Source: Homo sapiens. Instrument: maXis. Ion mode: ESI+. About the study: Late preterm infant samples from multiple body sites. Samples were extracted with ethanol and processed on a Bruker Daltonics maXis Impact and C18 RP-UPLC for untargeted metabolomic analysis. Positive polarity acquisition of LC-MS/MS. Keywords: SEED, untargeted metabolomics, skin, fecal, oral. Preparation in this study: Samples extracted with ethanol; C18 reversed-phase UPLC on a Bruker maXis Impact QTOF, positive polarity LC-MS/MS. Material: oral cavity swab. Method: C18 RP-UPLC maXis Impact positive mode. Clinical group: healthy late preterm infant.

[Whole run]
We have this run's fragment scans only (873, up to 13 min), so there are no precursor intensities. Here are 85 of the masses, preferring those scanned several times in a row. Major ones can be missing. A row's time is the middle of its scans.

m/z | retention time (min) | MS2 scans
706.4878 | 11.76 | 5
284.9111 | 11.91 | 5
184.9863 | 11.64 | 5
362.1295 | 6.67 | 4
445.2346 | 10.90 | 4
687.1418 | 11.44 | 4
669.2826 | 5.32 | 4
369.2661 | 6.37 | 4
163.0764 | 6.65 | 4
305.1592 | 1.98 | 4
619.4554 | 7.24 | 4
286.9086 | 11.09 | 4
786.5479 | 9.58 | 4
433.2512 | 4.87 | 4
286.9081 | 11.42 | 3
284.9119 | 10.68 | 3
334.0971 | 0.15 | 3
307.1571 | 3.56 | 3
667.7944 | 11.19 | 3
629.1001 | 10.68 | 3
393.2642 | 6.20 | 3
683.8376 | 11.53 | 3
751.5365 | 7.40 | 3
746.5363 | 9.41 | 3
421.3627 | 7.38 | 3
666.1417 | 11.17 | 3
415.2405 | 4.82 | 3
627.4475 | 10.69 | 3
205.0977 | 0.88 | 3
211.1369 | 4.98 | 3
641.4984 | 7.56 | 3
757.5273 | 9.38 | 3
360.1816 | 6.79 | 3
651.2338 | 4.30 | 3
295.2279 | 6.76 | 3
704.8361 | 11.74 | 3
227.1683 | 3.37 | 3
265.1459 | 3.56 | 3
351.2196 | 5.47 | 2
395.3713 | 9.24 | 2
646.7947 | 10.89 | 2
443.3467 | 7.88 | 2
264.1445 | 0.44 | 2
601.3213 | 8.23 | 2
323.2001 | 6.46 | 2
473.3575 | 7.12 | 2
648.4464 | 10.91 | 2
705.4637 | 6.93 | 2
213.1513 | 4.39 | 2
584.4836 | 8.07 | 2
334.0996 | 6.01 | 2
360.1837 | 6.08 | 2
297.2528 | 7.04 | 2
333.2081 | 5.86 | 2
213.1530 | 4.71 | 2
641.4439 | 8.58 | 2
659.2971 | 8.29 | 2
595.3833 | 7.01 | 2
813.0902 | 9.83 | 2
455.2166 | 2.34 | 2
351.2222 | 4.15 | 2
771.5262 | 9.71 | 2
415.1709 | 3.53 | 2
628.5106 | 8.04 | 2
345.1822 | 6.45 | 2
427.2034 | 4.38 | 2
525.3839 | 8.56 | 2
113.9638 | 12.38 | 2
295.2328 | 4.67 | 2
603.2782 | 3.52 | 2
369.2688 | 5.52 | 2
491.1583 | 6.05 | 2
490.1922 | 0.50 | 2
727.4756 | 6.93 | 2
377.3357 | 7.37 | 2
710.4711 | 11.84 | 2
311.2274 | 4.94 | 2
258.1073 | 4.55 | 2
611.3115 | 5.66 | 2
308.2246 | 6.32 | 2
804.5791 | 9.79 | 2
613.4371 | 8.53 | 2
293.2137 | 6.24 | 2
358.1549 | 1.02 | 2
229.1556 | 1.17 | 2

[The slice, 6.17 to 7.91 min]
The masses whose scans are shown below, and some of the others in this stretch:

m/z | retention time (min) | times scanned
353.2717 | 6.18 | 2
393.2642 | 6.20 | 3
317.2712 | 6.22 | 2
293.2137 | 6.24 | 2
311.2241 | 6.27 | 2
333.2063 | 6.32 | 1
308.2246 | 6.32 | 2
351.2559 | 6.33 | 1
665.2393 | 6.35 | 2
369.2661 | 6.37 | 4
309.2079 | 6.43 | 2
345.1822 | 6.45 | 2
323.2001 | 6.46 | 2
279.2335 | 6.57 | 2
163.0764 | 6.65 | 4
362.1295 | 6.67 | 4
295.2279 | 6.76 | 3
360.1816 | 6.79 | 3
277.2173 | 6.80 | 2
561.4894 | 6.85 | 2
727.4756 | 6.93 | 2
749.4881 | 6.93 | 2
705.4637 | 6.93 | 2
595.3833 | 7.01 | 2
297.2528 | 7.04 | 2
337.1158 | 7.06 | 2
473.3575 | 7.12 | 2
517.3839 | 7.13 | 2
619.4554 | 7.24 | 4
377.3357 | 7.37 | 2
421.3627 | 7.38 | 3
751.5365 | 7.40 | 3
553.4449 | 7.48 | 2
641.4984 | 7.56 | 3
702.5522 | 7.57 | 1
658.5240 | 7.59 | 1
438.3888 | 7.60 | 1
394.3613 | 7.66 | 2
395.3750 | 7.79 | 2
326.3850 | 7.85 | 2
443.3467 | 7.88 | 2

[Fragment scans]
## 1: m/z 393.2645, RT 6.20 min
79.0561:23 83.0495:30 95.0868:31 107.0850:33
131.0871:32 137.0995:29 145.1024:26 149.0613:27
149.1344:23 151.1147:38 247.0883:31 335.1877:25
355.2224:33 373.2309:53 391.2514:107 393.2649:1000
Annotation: Low-mass fragments fit 145.1024 C11H13+, 131.0871 C10H11+, 95.0868 C7H11+. No formula scored well. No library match.

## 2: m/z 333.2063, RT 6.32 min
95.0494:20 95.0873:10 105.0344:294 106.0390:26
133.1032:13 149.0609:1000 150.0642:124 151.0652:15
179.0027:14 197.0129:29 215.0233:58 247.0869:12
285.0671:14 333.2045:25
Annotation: The ion is C20H29O4+. Possibly formed in the source. (p = 0.92).
Peaks: 105.0344 C7H5O+; 149.0609 C9H9O2+; 333.2045 C20H29O4+ precursor

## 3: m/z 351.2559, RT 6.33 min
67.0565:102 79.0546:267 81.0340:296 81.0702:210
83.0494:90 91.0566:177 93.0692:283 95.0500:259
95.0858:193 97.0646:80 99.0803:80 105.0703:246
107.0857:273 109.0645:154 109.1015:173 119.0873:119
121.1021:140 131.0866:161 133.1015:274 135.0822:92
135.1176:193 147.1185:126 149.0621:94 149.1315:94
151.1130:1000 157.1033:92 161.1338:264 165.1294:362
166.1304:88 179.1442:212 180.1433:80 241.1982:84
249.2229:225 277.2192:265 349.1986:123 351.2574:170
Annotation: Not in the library, but it fragments like FA 18:3;O offset by +56.0262 = +C3H4O. Likely C21H34O4, observed as [M+H]+. The scaffold is a hypothesis.
Peaks: 79.0546 C6H7+; 81.0340 C5H5O+; 81.0702 C6H9+; 83.0494 C5H7O+; 93.0692 C7H9+; 95.0500 C6H7O+; 95.0858 C7H11+; 97.0646 C6H9O+; 99.0803 C6H11O+; 105.0703 C8H9+; 107.0857 C8H11+; 109.0645 C7H9O+; 109.1015 C8H13+; 119.0873 C9H11+; 121.1021 C9H13+; 131.0866 C10H11+; 133.1015 C10H13+; 135.0822 C9H11O+; 135.1176 C10H15+; 147.1185 C11H15+; 151.1130 C10H15O+; 161.1338 C12H17+; 165.1294 C11H17O+; 179.1442 C12H19O+; 249.2229 C17H29O+; 277.2192 C18H29O2+; 351.2574 C21H35O4+ precursor

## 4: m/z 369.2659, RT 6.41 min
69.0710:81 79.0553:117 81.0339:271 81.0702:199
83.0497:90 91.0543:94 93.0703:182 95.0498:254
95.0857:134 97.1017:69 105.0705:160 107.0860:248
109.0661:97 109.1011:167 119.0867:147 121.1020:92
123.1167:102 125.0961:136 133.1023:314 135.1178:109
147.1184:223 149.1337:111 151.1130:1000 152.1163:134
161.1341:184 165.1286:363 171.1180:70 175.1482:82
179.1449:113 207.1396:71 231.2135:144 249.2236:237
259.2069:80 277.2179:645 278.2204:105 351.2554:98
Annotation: Probably MG 18:3;O, C21H36O5, as [M+H]+. (p = 0.73).
Peaks: 69.0710 C5H9+; 79.0553 C6H7+; 81.0339 C5H5O+; 81.0702 C6H9+; 83.0497 C5H7O+; 91.0543 C7H7+; 93.0703 C7H9+; 95.0498 C6H7O+; 95.0857 C7H11+; 97.1017 C7H13+; 105.0705 C8H9+; 107.0860 C8H11+; 109.0661 C7H9O+; 109.1011 C8H13+; 119.0867 C9H11+; 121.1020 C9H13+; 123.1167 C9H15+; 125.0961 C8H13O+; 133.1023 C10H13+; 135.1178 C10H15+; 147.1184 C11H15+; 149.1337 C11H17+; 151.1130 C10H15O+; 161.1341 C12H17+; 165.1286 C11H17O+; 171.1180 C13H15+; 175.1482 C13H19+; 179.1449 C12H19O+; 207.1396 C13H19O2+; 231.2135 C17H27+; 249.2236 C17H29O+; 259.2069 C18H27O+; 277.2179 C18H29O2+; 351.2554 C21H35O4+

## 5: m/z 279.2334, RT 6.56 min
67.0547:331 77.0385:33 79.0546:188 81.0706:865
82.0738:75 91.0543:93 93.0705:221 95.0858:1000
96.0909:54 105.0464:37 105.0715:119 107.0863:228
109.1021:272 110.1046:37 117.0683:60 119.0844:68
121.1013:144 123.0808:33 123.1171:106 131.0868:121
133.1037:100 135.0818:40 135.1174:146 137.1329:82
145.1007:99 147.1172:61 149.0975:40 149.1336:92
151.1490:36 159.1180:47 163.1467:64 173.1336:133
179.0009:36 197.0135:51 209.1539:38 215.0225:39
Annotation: Lipid FA 18:3 (C18H30O2, [M+H]+), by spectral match. Belongs to fatty acid.
Peaks: 67.0547 C5H7+; 79.0546 C6H7+; 81.0706 C6H9+; 91.0543 C7H7+; 93.0705 C7H9+; 95.0858 C7H11+; 105.0715 C8H9+; 107.0863 C8H11+; 109.1021 C8H13+; 121.1013 C9H13+; 123.0808 C8H11O+; 123.1171 C9H15+; 131.0868 C10H11+; 135.1174 C10H15+; 137.1329 C10H17+; 145.1007 C11H13+; 147.1172 C11H15+; 149.0975 C10H13O+; 149.1336 C11H17+; 151.1490 C11H19+; 209.1539 C13H21O2+

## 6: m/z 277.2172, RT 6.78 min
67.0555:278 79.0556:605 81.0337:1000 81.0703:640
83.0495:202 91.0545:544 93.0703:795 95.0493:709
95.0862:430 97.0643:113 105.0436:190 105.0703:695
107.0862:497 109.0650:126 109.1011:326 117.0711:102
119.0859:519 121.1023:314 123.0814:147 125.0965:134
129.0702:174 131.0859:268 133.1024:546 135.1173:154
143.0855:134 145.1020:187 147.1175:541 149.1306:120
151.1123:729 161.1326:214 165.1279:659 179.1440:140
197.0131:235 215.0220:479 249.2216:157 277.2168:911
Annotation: The ion is C18H29O2+. (p = 1.00).
Peaks: 67.0555 C5H7+; 79.0556 C6H7+; 81.0337 C5H5O+; 81.0703 C6H9+; 83.0495 C5H7O+; 91.0545 C7H7+; 93.0703 C7H9+; 95.0493 C6H7O+; 95.0862 C7H11+; 97.0643 C6H9O+; 105.0703 C8H9+; 107.0862 C8H11+; 109.0650 C7H9O+; 109.1011 C8H13+; 117.0711 C9H9+; 119.0859 C9H11+; 121.1023 C9H13+; 123.0814 C8H11O+; 125.0965 C8H13O+; 129.0702 C10H9+; 131.0859 C10H11+; 133.1024 C10H13+; 135.1173 C10H15+; 143.0855 C11H11+; 145.1020 C11H13+; 147.1175 C11H15+; 151.1123 C10H15O+; 161.1326 C12H17+; 165.1279 C11H17O+; 179.1440 C12H19O+; 249.2216 C17H29O+; 277.2168 C18H29O2+ precursor

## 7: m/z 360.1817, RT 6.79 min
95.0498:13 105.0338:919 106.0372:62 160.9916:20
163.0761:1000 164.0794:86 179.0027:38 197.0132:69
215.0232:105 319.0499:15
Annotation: Tentatively Di(propylene glycol) dibenzoate, CC(COCC(C)OC(=O)c1ccccc1)OC(=O)c1ccccc1 (C20H22O5, [M+NH4]+). (p = 0.62).
Peaks: 105.0338 C7H5O+; 163.0761 C10H11O2+
Candidates for C20H22O5 [M+NH4]+, with the chance of each: Di(propylene glycol) dibenzoate, CC(COCC(C)OC(=O)c1ccccc1)OC(=O)c1ccccc1 (0.62); 2-(2-benzoyloxypropoxy)propyl benzoate, CC(COC(=O)c1ccccc1)OCC(C)OC(=O)c1ccccc1 (0.14); 2-(1-benzoyloxypropan-2-yloxy)propyl benzoate, CC(COC(=O)c1ccccc1)OC(C)COC(=O)c1ccccc1 (0.06); 3-(3-benzoyloxypropoxy)propyl benzoate, O=C(OCCCOCCCOC(=O)c1ccccc1)c1ccccc1 (0.04); other (0.14)

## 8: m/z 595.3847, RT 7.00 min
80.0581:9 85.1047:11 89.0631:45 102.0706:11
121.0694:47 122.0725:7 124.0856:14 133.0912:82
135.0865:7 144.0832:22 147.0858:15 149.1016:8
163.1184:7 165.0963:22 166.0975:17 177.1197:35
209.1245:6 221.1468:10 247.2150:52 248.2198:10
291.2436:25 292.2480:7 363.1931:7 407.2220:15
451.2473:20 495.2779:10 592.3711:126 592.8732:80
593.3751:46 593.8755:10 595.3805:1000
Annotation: Tentative composition C31H56NaO9+. This scan alone may not settle the call.

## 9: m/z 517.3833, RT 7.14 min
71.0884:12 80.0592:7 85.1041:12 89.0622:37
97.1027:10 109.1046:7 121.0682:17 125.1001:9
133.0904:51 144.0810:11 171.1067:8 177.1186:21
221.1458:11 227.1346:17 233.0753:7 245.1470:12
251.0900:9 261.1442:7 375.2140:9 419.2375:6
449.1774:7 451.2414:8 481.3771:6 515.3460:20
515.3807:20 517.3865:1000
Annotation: Low-mass fragments fit 144.0810 C10H10N+, 97.1027 C7H13+. No formula scored well. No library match.

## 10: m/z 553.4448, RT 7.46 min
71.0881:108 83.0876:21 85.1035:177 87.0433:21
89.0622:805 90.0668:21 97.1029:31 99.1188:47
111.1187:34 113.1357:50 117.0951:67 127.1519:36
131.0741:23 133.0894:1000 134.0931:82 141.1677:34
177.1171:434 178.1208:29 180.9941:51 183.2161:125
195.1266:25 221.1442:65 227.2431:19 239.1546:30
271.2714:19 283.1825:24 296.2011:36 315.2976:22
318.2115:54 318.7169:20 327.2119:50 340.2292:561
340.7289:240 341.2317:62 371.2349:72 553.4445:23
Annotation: Tentative composition C28H61N2O8+. Another ion of the same compound would help confirm this. Much of the strong signal is not assigned to this ion.

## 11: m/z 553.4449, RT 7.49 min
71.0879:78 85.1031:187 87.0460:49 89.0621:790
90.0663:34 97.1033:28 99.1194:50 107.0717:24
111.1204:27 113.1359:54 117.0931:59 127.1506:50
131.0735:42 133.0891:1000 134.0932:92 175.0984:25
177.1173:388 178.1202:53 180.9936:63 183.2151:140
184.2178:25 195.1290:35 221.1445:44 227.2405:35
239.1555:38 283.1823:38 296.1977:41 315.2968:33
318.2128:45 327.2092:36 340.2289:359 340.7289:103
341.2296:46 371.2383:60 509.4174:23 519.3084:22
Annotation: Tentative composition C28H61N2O8+. Another ion of the same compound would help confirm this. Much of the strong signal is not assigned to this ion.

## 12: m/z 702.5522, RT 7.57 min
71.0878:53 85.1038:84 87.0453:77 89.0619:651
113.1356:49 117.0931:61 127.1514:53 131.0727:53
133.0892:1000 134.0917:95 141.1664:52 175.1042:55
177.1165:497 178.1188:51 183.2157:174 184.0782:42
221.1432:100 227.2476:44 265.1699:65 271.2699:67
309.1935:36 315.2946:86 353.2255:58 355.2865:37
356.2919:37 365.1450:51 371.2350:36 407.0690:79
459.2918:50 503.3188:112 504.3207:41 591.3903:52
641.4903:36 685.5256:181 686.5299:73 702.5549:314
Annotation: Neutral losses: NH3 to 685.5256. Low-mass fragments fit 87.0453 C4H7O2+. No formula scored well. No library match.

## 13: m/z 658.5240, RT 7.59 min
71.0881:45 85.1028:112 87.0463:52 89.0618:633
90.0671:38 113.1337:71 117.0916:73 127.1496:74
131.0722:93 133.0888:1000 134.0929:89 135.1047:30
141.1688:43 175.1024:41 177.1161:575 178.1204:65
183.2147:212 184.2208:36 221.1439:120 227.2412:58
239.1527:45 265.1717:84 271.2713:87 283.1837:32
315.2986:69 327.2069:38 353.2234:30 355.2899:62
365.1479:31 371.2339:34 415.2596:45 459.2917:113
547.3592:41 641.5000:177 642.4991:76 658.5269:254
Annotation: Tentative composition C37H72NO8+. The call may need more than this one scan. (p = 0.69).
Peaks: 85.1028 C6H13+; 113.1337 C8H17+; 117.0916 C6H13O2+; 127.1496 C9H19+; 177.1161 C11H15NO+•; 641.5000 C37H69O8+; 642.4991 C36H68NO8+; 658.5269 C37H72NO8+ precursor

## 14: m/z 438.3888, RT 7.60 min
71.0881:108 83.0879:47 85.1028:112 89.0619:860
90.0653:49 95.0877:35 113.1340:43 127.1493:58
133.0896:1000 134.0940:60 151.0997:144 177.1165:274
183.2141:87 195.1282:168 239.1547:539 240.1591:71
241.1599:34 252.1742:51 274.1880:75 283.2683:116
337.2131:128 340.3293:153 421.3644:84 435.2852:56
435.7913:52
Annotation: Low-mass fragments fit 127.1493 C9H19+, 85.1028 C6H13+. No formula scored well. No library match.

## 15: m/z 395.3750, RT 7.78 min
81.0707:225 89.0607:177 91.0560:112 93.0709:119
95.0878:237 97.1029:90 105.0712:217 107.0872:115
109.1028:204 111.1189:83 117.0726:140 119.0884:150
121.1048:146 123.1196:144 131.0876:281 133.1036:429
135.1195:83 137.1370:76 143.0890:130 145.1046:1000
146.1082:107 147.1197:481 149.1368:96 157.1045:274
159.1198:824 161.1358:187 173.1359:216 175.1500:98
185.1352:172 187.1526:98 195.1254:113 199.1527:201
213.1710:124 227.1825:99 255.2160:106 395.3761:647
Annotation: Low-mass fragments fit 109.1028 C8H13+, 107.0872 C8H11+, 105.0712 C8H9+, 93.0709 C7H9+, 89.0607 C4H9O2+, 81.0707 C6H9+. No formula scored well. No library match.

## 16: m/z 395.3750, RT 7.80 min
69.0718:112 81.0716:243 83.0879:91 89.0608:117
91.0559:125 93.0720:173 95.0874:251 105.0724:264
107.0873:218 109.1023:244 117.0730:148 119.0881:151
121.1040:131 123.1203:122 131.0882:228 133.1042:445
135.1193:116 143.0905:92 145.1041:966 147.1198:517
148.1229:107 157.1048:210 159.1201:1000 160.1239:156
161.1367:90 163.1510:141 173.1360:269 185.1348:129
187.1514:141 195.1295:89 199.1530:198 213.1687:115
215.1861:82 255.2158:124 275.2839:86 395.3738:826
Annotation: Low-mass fragments fit 109.1023 C8H13+, 107.0873 C8H11+, 91.0559 C7H7+, 89.0608 C4H9O2+. No formula scored well. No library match.

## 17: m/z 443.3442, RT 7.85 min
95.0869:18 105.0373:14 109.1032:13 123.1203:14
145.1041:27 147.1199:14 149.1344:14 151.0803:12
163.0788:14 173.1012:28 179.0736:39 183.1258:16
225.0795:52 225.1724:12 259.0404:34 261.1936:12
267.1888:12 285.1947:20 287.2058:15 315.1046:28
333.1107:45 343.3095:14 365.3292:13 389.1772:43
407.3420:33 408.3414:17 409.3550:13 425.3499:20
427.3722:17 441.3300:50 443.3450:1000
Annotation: Neutral losses: H2S to 409.3550. Low-mass fragments fit 149.1344 C11H17+, 95.0869 C7H11+. No formula scored well. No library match.

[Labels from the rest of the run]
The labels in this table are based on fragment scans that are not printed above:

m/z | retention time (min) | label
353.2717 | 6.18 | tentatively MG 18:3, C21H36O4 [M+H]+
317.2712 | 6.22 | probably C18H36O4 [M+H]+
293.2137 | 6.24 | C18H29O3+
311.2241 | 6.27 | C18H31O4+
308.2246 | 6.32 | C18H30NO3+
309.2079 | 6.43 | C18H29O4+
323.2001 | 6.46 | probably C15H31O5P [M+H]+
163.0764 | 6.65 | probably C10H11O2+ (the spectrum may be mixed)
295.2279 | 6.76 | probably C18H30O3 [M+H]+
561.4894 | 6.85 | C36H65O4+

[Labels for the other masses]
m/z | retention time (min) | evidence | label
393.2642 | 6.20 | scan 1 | unknown
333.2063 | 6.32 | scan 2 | probably C20H29O4+
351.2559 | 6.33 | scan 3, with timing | probably [M+H-H2O]+ of the molecule that gives 369.2661 (likely MG 18:3;O)
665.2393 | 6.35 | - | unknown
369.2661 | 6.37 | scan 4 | likely MG 18:3;O, C21H36O5 [M+H]+
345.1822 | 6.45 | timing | probably [M+Na]+ of the molecule that gives 323.2001 (C15H31O5P)
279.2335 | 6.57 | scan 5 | putatively FA 18:3, C18H30O2 [M+H]+
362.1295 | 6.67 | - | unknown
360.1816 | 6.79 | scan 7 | tentatively Di(propylene glycol) dibenzoate, C20H22O5 [M+NH4]+, usually a lab contaminant
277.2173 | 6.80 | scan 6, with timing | probably [M+H-H2O]+ of the molecule that gives 295.2279 (C18H30O3)
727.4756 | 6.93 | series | probably a PEG-type polymer or detergent, in a series with steps of C2H4O
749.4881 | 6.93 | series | probably a PEG-type polymer or detergent, in a series with steps of C2H4O
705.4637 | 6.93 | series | probably a PEG-type polymer or detergent, in a series with steps of C2H4O
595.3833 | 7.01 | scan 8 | tentatively C31H56NaO9+
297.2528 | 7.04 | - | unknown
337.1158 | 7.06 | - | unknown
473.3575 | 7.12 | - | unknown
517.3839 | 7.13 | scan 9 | unknown
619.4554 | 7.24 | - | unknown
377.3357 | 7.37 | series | probably a PEG-type polymer or detergent, in a series with steps of C2H4O
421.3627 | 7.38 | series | probably a PEG-type polymer or detergent, in a series with steps of C2H4O
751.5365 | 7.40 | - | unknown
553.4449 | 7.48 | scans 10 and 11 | tentatively C28H61N2O8+ (the spectrum may be mixed)
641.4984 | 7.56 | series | probably a PEG-type polymer or detergent, in a series with steps of C2H4O
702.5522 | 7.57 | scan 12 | unknown
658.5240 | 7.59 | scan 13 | tentatively C37H72NO8+
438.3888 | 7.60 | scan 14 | unknown
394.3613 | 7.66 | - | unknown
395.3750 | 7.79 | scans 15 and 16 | unknown
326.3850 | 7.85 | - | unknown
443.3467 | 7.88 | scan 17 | unknown

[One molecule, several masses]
- At 6.37 min, 2 masses probably come from one molecule, likely MG 18:3;O (C21H36O5): 369.2661 [M+H]+ and 351.2559 [M+H-H2O]+.
- At 6.46 min, 2 masses probably come from one molecule, C15H31O5P: 323.2001 [M+H]+ and 345.1822 [M+Na]+.
- At 6.76 min, 2 masses probably come from one molecule, C18H30O3: 295.2279 [M+H]+ and 277.2173 [M+H-H2O]+.